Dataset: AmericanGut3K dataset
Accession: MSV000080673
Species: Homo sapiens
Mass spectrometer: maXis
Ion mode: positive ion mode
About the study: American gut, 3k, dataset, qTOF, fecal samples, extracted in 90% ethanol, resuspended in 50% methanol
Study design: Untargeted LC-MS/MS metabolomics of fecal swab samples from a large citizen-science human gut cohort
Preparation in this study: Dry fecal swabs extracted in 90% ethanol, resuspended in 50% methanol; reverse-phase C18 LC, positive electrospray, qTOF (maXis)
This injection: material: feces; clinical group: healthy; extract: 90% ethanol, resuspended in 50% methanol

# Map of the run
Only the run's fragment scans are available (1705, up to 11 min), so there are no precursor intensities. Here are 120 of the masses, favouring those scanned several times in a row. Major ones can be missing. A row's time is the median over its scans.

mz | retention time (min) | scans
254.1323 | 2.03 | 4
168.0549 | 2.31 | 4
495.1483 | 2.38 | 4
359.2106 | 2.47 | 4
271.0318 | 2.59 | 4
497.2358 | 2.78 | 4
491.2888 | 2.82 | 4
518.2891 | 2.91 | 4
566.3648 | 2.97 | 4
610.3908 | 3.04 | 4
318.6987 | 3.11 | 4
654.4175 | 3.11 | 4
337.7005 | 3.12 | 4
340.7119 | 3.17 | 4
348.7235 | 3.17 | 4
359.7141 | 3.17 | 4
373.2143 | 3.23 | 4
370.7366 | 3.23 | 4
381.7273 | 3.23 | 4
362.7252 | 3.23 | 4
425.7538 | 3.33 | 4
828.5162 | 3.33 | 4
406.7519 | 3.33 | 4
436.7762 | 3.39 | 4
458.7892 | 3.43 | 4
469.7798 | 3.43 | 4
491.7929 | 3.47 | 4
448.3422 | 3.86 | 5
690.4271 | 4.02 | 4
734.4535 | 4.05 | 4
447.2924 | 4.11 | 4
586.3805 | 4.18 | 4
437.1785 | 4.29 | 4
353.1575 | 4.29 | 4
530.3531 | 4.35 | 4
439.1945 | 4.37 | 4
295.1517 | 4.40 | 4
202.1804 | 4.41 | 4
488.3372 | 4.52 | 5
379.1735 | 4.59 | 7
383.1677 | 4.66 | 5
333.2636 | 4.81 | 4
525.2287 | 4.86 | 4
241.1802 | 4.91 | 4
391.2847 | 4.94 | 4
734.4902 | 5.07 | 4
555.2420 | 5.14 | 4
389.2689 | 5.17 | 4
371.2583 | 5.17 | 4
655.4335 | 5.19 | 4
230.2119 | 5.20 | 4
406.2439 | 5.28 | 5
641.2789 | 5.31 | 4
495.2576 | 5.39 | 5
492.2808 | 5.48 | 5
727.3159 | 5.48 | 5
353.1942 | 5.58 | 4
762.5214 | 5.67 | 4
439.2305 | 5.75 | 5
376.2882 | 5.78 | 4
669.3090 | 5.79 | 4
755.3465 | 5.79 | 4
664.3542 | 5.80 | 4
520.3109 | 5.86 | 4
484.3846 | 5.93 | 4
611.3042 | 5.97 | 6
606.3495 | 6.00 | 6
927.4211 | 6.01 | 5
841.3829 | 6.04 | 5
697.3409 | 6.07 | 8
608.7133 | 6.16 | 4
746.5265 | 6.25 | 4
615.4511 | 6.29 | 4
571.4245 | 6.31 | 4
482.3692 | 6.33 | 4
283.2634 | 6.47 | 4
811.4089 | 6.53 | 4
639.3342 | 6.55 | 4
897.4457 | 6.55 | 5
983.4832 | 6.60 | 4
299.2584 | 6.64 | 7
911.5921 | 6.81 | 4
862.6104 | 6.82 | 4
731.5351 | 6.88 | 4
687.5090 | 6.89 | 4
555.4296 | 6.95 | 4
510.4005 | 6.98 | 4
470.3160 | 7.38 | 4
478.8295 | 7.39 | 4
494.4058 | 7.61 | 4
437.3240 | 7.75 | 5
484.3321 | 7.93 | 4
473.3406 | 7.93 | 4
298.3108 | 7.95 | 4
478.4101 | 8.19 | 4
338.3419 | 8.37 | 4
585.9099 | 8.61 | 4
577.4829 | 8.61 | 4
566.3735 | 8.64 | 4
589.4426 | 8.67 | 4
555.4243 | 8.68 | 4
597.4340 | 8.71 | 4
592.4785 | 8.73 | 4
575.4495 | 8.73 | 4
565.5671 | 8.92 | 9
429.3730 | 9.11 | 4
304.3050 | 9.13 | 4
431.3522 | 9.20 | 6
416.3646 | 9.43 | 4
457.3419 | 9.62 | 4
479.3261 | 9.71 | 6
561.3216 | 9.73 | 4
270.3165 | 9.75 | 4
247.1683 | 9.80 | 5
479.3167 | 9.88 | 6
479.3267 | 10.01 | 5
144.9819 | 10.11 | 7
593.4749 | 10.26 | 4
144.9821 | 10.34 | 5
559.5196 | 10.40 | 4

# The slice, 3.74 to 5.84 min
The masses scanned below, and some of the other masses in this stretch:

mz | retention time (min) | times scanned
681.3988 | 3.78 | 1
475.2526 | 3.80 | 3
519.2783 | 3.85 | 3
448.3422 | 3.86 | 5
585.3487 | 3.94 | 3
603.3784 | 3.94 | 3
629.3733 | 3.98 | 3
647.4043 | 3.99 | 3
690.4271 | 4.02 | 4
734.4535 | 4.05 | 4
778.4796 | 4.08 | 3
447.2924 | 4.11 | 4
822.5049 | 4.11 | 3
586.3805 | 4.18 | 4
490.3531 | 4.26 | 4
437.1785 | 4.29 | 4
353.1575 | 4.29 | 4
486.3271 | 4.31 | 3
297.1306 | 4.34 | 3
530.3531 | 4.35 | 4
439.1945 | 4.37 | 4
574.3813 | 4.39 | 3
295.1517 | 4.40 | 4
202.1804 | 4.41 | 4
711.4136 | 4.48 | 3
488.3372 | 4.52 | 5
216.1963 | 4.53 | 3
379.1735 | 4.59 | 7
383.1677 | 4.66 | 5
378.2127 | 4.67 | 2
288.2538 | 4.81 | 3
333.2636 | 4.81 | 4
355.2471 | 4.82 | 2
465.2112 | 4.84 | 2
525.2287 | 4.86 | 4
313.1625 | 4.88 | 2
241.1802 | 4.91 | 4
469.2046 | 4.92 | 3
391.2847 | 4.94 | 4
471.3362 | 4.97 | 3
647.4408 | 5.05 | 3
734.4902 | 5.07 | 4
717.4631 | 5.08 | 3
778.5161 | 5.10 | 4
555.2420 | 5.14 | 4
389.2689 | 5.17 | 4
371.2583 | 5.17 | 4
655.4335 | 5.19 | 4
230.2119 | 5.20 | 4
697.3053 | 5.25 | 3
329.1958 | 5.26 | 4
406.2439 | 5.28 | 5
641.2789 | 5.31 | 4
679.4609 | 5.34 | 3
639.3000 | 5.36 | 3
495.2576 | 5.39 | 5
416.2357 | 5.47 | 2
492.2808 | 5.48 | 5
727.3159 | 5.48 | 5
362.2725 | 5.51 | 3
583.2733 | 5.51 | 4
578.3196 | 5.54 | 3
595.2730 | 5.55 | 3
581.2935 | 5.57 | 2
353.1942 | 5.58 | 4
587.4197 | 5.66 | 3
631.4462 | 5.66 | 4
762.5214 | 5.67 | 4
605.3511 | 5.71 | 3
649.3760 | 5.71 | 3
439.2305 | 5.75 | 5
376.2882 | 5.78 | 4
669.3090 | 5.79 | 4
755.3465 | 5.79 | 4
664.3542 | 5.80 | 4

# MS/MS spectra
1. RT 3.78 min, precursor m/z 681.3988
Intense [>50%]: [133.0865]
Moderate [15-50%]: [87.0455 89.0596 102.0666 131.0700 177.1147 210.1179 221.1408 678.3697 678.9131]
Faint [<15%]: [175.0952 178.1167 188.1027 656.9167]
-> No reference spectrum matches. No confident formula. By mass alone: 133.0865 C6H13O3+, 89.0596 C4H9O2+.

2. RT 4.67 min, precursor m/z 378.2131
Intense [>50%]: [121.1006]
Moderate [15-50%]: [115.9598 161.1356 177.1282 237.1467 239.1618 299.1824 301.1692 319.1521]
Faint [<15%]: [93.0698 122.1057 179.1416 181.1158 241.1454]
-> Ion formula probably C17H32NO8+. This scan alone may not settle the call.

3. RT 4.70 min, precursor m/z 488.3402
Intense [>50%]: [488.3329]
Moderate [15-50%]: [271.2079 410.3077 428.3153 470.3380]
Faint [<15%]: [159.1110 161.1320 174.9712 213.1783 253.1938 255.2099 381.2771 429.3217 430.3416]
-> Ion formula probably C29H46NO5+. This scan alone may not settle the call.

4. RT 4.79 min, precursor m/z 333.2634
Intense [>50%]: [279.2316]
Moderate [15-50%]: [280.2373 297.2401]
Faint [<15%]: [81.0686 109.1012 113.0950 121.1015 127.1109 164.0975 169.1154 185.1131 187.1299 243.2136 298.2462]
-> Likely formula C18H36O5 ([M+H]+, ion C18H37O5+). Estimated probability 0.83. Likely class: Fatty Acyls.
Fragment ions:
- 109.1012 C8H13+
- 113.0950 C7H13O+
- 121.1015 C9H13+
- 127.1109 C8H15O+
- 279.2316 C18H31O2+ (3 H2O lost)
- 297.2401 C18H33O3+ (2 H2O lost)

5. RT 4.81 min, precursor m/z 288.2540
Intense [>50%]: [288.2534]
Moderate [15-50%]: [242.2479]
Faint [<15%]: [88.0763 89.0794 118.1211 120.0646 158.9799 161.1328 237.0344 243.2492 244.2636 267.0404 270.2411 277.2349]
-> [M+H]+ of C16H33NO3; probably CCCCCCCCCCCCCNC(CO)C(=O)O or a near isomer. Estimated probability 0.79. Likely class: Carboxylic acids and derivatives.
Fragment ions:
- 88.0763 C4H10NO+
- 120.0646 C4H10NO3+
- 242.2479 C15H32NO+ (CH2O2 lost)
- 244.2636 C15H34NO+ (CO2 lost)
- 270.2411 C16H32NO2+ (H2O lost)
- 288.2534 precursor

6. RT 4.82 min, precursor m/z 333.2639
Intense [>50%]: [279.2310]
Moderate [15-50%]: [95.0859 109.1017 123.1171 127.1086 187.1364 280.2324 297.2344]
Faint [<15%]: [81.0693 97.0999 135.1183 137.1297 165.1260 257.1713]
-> Likely formula C18H36O5 ([M+H]+, ion C18H37O5+). Estimated probability 0.80. Likely class: Fatty Acyls.
Fragment ions:
- 81.0693 C6H9+
- 95.0859 C7H11+
- 109.1017 C8H13+
- 123.1171 C9H15+
- 165.1260 C11H17O+
- 279.2310 C18H31O2+ (3 H2O lost)

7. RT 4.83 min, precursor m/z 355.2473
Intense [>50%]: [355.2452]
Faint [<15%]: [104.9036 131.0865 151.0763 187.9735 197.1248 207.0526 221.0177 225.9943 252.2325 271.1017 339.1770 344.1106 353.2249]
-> Appears at about the same time as scan 4, and together they fit one molecule, C18H36O5, as [M+H]+ there and [M+Na]+ here. The ion is then C18H36NaO5+.

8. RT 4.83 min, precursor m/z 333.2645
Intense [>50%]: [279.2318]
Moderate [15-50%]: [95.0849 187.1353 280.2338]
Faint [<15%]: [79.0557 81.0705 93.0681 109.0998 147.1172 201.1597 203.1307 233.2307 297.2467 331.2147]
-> Composition C18H37O5+; not identified further. This scan alone may not settle the call. Estimated probability 0.96.
Possible structures for C18H36O5 [M+H]+ (probability):
- Isophloionolic acid, O=C(O)CCCCCCCC(O)C(O)CCCCCCCCO: 0.07
- 9,10,12-trihydroxyoctadecanoic acid, CCCCCCC(O)CC(O)C(O)CCCCCCCC(=O)O: 0.04
- 9,10,13-trihydroxystearic acid, CCCCCC(O)CCC(O)C(O)CCCCCCCC(=O)O: 0.04
- something else: 0.85
Fragment ions:
- 81.0705 C6H9+
- 95.0849 C7H11+
- 147.1172 C11H15+
- 279.2318 C18H31O2+ (3 H2O lost)

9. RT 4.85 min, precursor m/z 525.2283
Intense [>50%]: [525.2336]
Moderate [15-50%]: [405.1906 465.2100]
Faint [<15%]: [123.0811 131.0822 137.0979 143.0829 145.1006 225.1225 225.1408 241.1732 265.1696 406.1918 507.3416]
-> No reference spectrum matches. No confident formula. By mass alone: 145.1006 C11H13+, 123.0811 C8H11O+.

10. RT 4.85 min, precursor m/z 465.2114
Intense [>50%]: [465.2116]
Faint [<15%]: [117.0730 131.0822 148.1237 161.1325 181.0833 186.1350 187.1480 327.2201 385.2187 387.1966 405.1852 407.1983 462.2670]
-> Ion formula probably C22H34NaO9+. This scan alone may not settle the call.

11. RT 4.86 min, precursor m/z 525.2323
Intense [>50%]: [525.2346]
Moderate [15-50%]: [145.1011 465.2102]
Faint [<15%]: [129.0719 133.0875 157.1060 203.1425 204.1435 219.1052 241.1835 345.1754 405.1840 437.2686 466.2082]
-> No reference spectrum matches. No confident formula. Mass differences fit C2H4O2 to 465.2102. By mass alone: 145.1011 C11H13+.

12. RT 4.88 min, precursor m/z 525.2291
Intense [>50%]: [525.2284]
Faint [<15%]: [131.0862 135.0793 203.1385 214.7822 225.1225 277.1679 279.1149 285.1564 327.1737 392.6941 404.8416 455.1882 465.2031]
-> Ion formula probably C24H38NaO11+. This scan alone may not settle the call.

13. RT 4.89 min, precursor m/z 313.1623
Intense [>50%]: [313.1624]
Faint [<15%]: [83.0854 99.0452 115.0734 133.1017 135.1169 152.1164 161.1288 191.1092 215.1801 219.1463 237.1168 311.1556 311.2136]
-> Ion formula probably C14H26NaO6+. This scan alone may not settle the call.

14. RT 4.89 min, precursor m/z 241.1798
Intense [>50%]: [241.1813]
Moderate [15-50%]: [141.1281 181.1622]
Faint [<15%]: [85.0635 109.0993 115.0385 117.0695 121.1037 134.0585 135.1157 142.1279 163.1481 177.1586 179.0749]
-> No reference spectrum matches. No confident formula. By mass alone: 163.1481 C12H19+, 141.1281 C9H17O+, 115.0385 C5H7O3+.

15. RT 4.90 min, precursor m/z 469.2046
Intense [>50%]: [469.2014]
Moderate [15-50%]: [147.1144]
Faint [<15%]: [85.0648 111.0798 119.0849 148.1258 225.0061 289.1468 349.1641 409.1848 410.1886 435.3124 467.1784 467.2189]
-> Ion formula probably C21H34NaO10+.

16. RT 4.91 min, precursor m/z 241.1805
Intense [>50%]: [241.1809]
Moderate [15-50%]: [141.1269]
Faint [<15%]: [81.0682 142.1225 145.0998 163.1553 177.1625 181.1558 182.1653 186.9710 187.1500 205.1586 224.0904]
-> Composition C14H25O3+; not identified further. This scan alone may not settle the call. Estimated probability 0.94.
Fragment ions:
- 141.1269 C9H17O+
- 177.1625 C13H21+ (CH2O2 + H2O lost)
- 205.1586 C14H21O+ (2 H2O lost)
- 241.1809 precursor

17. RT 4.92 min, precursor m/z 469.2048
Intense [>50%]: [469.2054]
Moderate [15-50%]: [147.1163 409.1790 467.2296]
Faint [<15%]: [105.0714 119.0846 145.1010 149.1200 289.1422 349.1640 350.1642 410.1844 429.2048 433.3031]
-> Ion formula probably C21H34NaO10+.

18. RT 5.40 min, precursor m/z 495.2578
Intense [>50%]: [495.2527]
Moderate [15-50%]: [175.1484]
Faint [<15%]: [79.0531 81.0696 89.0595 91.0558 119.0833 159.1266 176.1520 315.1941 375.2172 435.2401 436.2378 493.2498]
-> Ion formula probably C24H40NaO9+. This scan alone may not settle the call.

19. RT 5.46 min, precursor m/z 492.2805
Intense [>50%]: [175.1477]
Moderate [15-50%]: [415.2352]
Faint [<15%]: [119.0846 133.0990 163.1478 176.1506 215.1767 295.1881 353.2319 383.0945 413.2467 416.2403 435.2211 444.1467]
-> Likely formula C23H38O10 ([M+NH4]+, ion C23H42NO10+). Estimated probability 0.81.
Possible structures for C23H38O10 [M+NH4]+ (probability):
- (4,6,7,9-tetraacetyloxy-5-propyldecan-2-yl) acetate, CCCC(C(CC(C)OC(C)=O)OC(C)=O)C(OC(C)=O)C(CC(C)OC(C)=O)OC(C)=O: 0.09
- CCCC(CC(CC(CC(CC(C)OC(C)=O)OC(C)=O)OC(C)=O)OC(C)=O)OC(C)=O (in silico): 0.05
- something else: 0.86
Fragment ions:
- 119.0846 C9H11+
- 163.1478 C12H19+
- 175.1477 C13H19+
- 295.1881 C17H27O4+
- 353.2319 C20H33O5+
- 435.2211 C20H35O10+ (C3H7N lost)

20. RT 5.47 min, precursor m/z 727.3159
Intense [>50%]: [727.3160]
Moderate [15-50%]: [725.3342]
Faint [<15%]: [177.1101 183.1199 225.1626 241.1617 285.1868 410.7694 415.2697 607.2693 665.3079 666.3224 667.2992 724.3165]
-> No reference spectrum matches. No confident formula.

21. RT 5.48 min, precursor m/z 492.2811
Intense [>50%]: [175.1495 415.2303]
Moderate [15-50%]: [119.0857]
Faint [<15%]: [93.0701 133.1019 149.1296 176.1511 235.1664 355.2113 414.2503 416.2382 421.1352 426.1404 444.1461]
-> Composition C23H42NO10+; not identified further. This scan alone may not settle the call.

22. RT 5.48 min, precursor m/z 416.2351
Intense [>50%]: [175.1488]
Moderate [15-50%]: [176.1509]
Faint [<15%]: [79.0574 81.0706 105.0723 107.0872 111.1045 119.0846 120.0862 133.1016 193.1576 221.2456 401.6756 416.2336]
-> [M+H]+ of C23H33N3O2S; best candidate, uncertain: Cc1cc(C(C)(C)C)cc(C)c1CN1CCN(c2ccc(S(N)(=O)=O)cc2)CC1. Estimated probability 0.51.
Possible structures for C23H33N3O2S [M+H]+ (probability):
- Cc1cc(C(C)(C)C)cc(C)c1CN1CCN(c2ccc(S(N)(=O)=O)cc2)CC1: 0.51
- something else: 0.49
Fragment ions:
- 119.0846 C9H11+
- 133.1016 C10H13+
- 175.1488 C13H19+
- 416.2336 precursor

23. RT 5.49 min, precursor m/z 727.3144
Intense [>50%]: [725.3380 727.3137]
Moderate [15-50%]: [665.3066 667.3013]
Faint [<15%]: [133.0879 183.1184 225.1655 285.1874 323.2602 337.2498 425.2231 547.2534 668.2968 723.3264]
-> Ion formula probably C33H52NaO16+. Another ion of the same compound would help confirm this.

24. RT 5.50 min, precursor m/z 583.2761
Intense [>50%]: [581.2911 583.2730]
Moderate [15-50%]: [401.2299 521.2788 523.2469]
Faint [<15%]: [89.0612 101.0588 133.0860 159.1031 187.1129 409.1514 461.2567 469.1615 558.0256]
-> Ion formula probably C27H44NaO12+. This scan alone may not settle the call.

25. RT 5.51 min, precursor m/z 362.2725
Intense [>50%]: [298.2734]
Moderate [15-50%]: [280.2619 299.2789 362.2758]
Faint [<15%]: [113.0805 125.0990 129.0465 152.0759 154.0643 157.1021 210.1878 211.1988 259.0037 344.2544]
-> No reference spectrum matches. Ranked ion formulas (unconfirmed): C19H40NO3S+ 0.23.

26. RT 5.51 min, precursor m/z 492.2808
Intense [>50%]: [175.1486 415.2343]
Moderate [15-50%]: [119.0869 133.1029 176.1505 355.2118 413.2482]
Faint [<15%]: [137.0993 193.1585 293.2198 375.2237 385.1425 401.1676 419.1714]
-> Likely formula C23H38O10 ([M+NH4]+, ion C23H42NO10+). This scan alone may not settle the call. Estimated probability 0.87.
Fragment ions:
- 175.1486 C13H19+
- 193.1585 C13H21O+
- 355.2118 C19H31O6+
- 415.2343 C21H35O8+ (C2H7NO2 lost)

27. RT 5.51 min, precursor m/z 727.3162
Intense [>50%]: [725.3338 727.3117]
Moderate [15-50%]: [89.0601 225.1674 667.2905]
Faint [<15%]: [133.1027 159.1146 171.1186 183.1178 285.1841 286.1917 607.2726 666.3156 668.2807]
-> Ion formula probably C33H52NaO16+. Another ion of the same compound would help confirm this.

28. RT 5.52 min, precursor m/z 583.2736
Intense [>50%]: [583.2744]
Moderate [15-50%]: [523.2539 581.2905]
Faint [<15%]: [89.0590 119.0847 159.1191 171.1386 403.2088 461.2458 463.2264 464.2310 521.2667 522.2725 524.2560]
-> Ion formula probably C27H44NaO12+. This scan alone may not settle the call.

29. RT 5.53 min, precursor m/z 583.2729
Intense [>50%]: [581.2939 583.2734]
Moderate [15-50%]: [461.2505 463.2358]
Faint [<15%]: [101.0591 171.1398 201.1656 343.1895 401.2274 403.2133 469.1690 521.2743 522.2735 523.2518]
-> Ion formula probably C27H44NaO12+. This scan alone may not settle the call.

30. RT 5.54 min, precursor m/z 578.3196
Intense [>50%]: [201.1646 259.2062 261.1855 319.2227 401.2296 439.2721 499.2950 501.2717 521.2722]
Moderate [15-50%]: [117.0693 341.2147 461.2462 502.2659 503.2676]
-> Ion formula probably C27H48NO12+. This scan alone may not settle the call.

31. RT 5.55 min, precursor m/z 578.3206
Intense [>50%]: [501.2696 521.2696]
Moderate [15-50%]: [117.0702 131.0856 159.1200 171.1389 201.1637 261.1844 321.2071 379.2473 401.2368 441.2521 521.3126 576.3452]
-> Ion formula probably C27H48NO12+. This scan alone may not settle the call.

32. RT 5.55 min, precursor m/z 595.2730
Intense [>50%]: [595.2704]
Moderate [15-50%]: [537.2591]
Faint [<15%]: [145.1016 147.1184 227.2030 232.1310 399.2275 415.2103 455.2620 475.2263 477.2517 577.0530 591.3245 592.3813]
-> Ion formula probably C28H44NaO12+. This scan alone may not settle the call.

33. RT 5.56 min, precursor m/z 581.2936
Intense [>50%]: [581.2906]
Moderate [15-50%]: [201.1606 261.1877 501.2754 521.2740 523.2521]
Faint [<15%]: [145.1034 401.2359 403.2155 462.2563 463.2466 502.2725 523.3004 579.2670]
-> Ion formula probably C30H45O11+. This scan alone may not settle the call.

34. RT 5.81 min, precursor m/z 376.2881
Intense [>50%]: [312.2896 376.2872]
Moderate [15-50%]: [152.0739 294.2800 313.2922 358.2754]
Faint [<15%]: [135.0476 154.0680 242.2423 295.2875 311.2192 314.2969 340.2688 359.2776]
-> Likely formula C20H41NO3S ([M+H]+, ion C20H42NO3S+). Estimated probability 0.82.
Fragment ions:
- 152.0739 C5H14NO2S+
- 294.2800 C19H36NO+
- 312.2896 C19H38NO2+ (CH4OS lost)
- 358.2754 C20H40NO2S+ (H2O lost)
- 376.2872 precursor

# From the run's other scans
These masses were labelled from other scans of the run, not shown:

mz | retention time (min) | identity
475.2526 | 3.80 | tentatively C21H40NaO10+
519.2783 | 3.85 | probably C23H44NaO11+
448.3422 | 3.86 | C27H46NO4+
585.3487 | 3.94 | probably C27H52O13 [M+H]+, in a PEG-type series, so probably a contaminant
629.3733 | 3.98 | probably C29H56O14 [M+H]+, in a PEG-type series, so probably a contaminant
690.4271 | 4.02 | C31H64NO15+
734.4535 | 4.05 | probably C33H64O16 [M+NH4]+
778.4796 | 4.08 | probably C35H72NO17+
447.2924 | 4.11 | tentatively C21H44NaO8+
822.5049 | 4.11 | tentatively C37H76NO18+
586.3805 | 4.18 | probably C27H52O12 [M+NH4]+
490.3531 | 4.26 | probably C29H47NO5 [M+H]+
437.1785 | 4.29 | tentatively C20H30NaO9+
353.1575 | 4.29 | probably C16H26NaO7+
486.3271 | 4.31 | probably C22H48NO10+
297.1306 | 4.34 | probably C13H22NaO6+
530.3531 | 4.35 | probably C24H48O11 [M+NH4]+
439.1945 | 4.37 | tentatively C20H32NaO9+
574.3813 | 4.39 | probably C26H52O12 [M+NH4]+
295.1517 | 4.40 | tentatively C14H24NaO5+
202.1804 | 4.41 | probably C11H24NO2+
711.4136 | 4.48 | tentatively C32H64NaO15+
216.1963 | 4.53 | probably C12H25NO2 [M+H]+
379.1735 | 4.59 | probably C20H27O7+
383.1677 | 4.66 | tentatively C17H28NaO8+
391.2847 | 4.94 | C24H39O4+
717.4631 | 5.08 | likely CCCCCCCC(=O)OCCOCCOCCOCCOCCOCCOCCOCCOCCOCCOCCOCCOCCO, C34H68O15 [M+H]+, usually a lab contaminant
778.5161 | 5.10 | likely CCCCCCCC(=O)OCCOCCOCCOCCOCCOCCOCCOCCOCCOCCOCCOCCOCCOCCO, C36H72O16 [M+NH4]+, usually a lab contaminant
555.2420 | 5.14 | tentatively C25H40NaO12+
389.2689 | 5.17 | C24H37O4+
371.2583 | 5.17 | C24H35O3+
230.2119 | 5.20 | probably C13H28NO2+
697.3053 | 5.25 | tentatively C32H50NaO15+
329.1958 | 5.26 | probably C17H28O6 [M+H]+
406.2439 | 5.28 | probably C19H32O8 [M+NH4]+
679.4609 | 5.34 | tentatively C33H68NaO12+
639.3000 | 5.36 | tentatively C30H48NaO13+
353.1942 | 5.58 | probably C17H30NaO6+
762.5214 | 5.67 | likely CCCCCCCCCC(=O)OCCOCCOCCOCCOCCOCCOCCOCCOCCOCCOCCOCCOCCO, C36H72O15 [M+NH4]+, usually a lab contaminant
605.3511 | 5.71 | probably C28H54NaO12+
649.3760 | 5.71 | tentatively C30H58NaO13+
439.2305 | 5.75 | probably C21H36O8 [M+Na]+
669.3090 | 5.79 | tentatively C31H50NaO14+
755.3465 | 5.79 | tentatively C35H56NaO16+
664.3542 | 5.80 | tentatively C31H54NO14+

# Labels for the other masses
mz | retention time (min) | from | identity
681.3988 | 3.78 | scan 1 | unassigned
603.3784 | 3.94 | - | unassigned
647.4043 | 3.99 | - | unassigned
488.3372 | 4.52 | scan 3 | tentatively C29H46NO5+
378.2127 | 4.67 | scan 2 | tentatively C17H32NO8+
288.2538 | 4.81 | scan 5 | likely CCCCCCCCCCCCCNC(CO)C(=O)O or an isomer, C16H33NO3 [M+H]+
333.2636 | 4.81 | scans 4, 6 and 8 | probably C18H36O5 [M+H]+
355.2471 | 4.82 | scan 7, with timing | probably [M+Na]+ of the molecule that gives 333.2636 (C18H36O5)
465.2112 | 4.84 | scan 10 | tentatively C22H34NaO9+
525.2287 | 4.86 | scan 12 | tentatively C24H38NaO11+
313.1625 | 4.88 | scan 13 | tentatively C14H26NaO6+
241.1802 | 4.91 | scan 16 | probably C14H25O3+
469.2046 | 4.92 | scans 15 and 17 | tentatively C21H34NaO10+
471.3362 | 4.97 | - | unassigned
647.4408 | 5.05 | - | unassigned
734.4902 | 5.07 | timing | probably [M+NH4]+ of the molecule that gives 717.4631 (C34H68O15), usually a lab contaminant
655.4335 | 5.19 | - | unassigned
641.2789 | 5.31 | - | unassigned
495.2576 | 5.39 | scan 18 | tentatively C24H40NaO9+
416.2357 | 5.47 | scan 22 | tentatively Cc1cc(C(C)(C)C)cc(C)c1CN1CCN(c2ccc(S(N)(=O)=O)cc2)CC1, C23H33N3O2S [M+H]+
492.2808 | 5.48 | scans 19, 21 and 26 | probably C23H38O10 [M+NH4]+
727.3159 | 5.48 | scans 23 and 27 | tentatively C33H52NaO16+
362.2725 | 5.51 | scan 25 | unassigned
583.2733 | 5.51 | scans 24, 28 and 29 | tentatively C27H44NaO12+
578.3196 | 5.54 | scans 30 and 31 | tentatively C27H48NO12+
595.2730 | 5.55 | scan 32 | tentatively C28H44NaO12+
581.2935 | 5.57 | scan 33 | tentatively C30H45O11+
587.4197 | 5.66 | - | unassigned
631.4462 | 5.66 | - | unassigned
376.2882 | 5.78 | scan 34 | probably C20H41NO3S [M+H]+

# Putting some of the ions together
- At 4.81 min, 2 masses probably come from one molecule, C18H36O5: 333.2636 [M+H]+ and 355.2471 [M+Na]+.
- At 5.08 min, 2 masses probably come from one molecule, likely CCCCCCCC(=O)OCCOCCOCCOCCOCCOCCOCCOCCOCCOCCOCCOCCOCCO (C34H68O15), usually a lab contaminant: 717.4631 [M+H]+ and 734.4902 [M+NH4]+.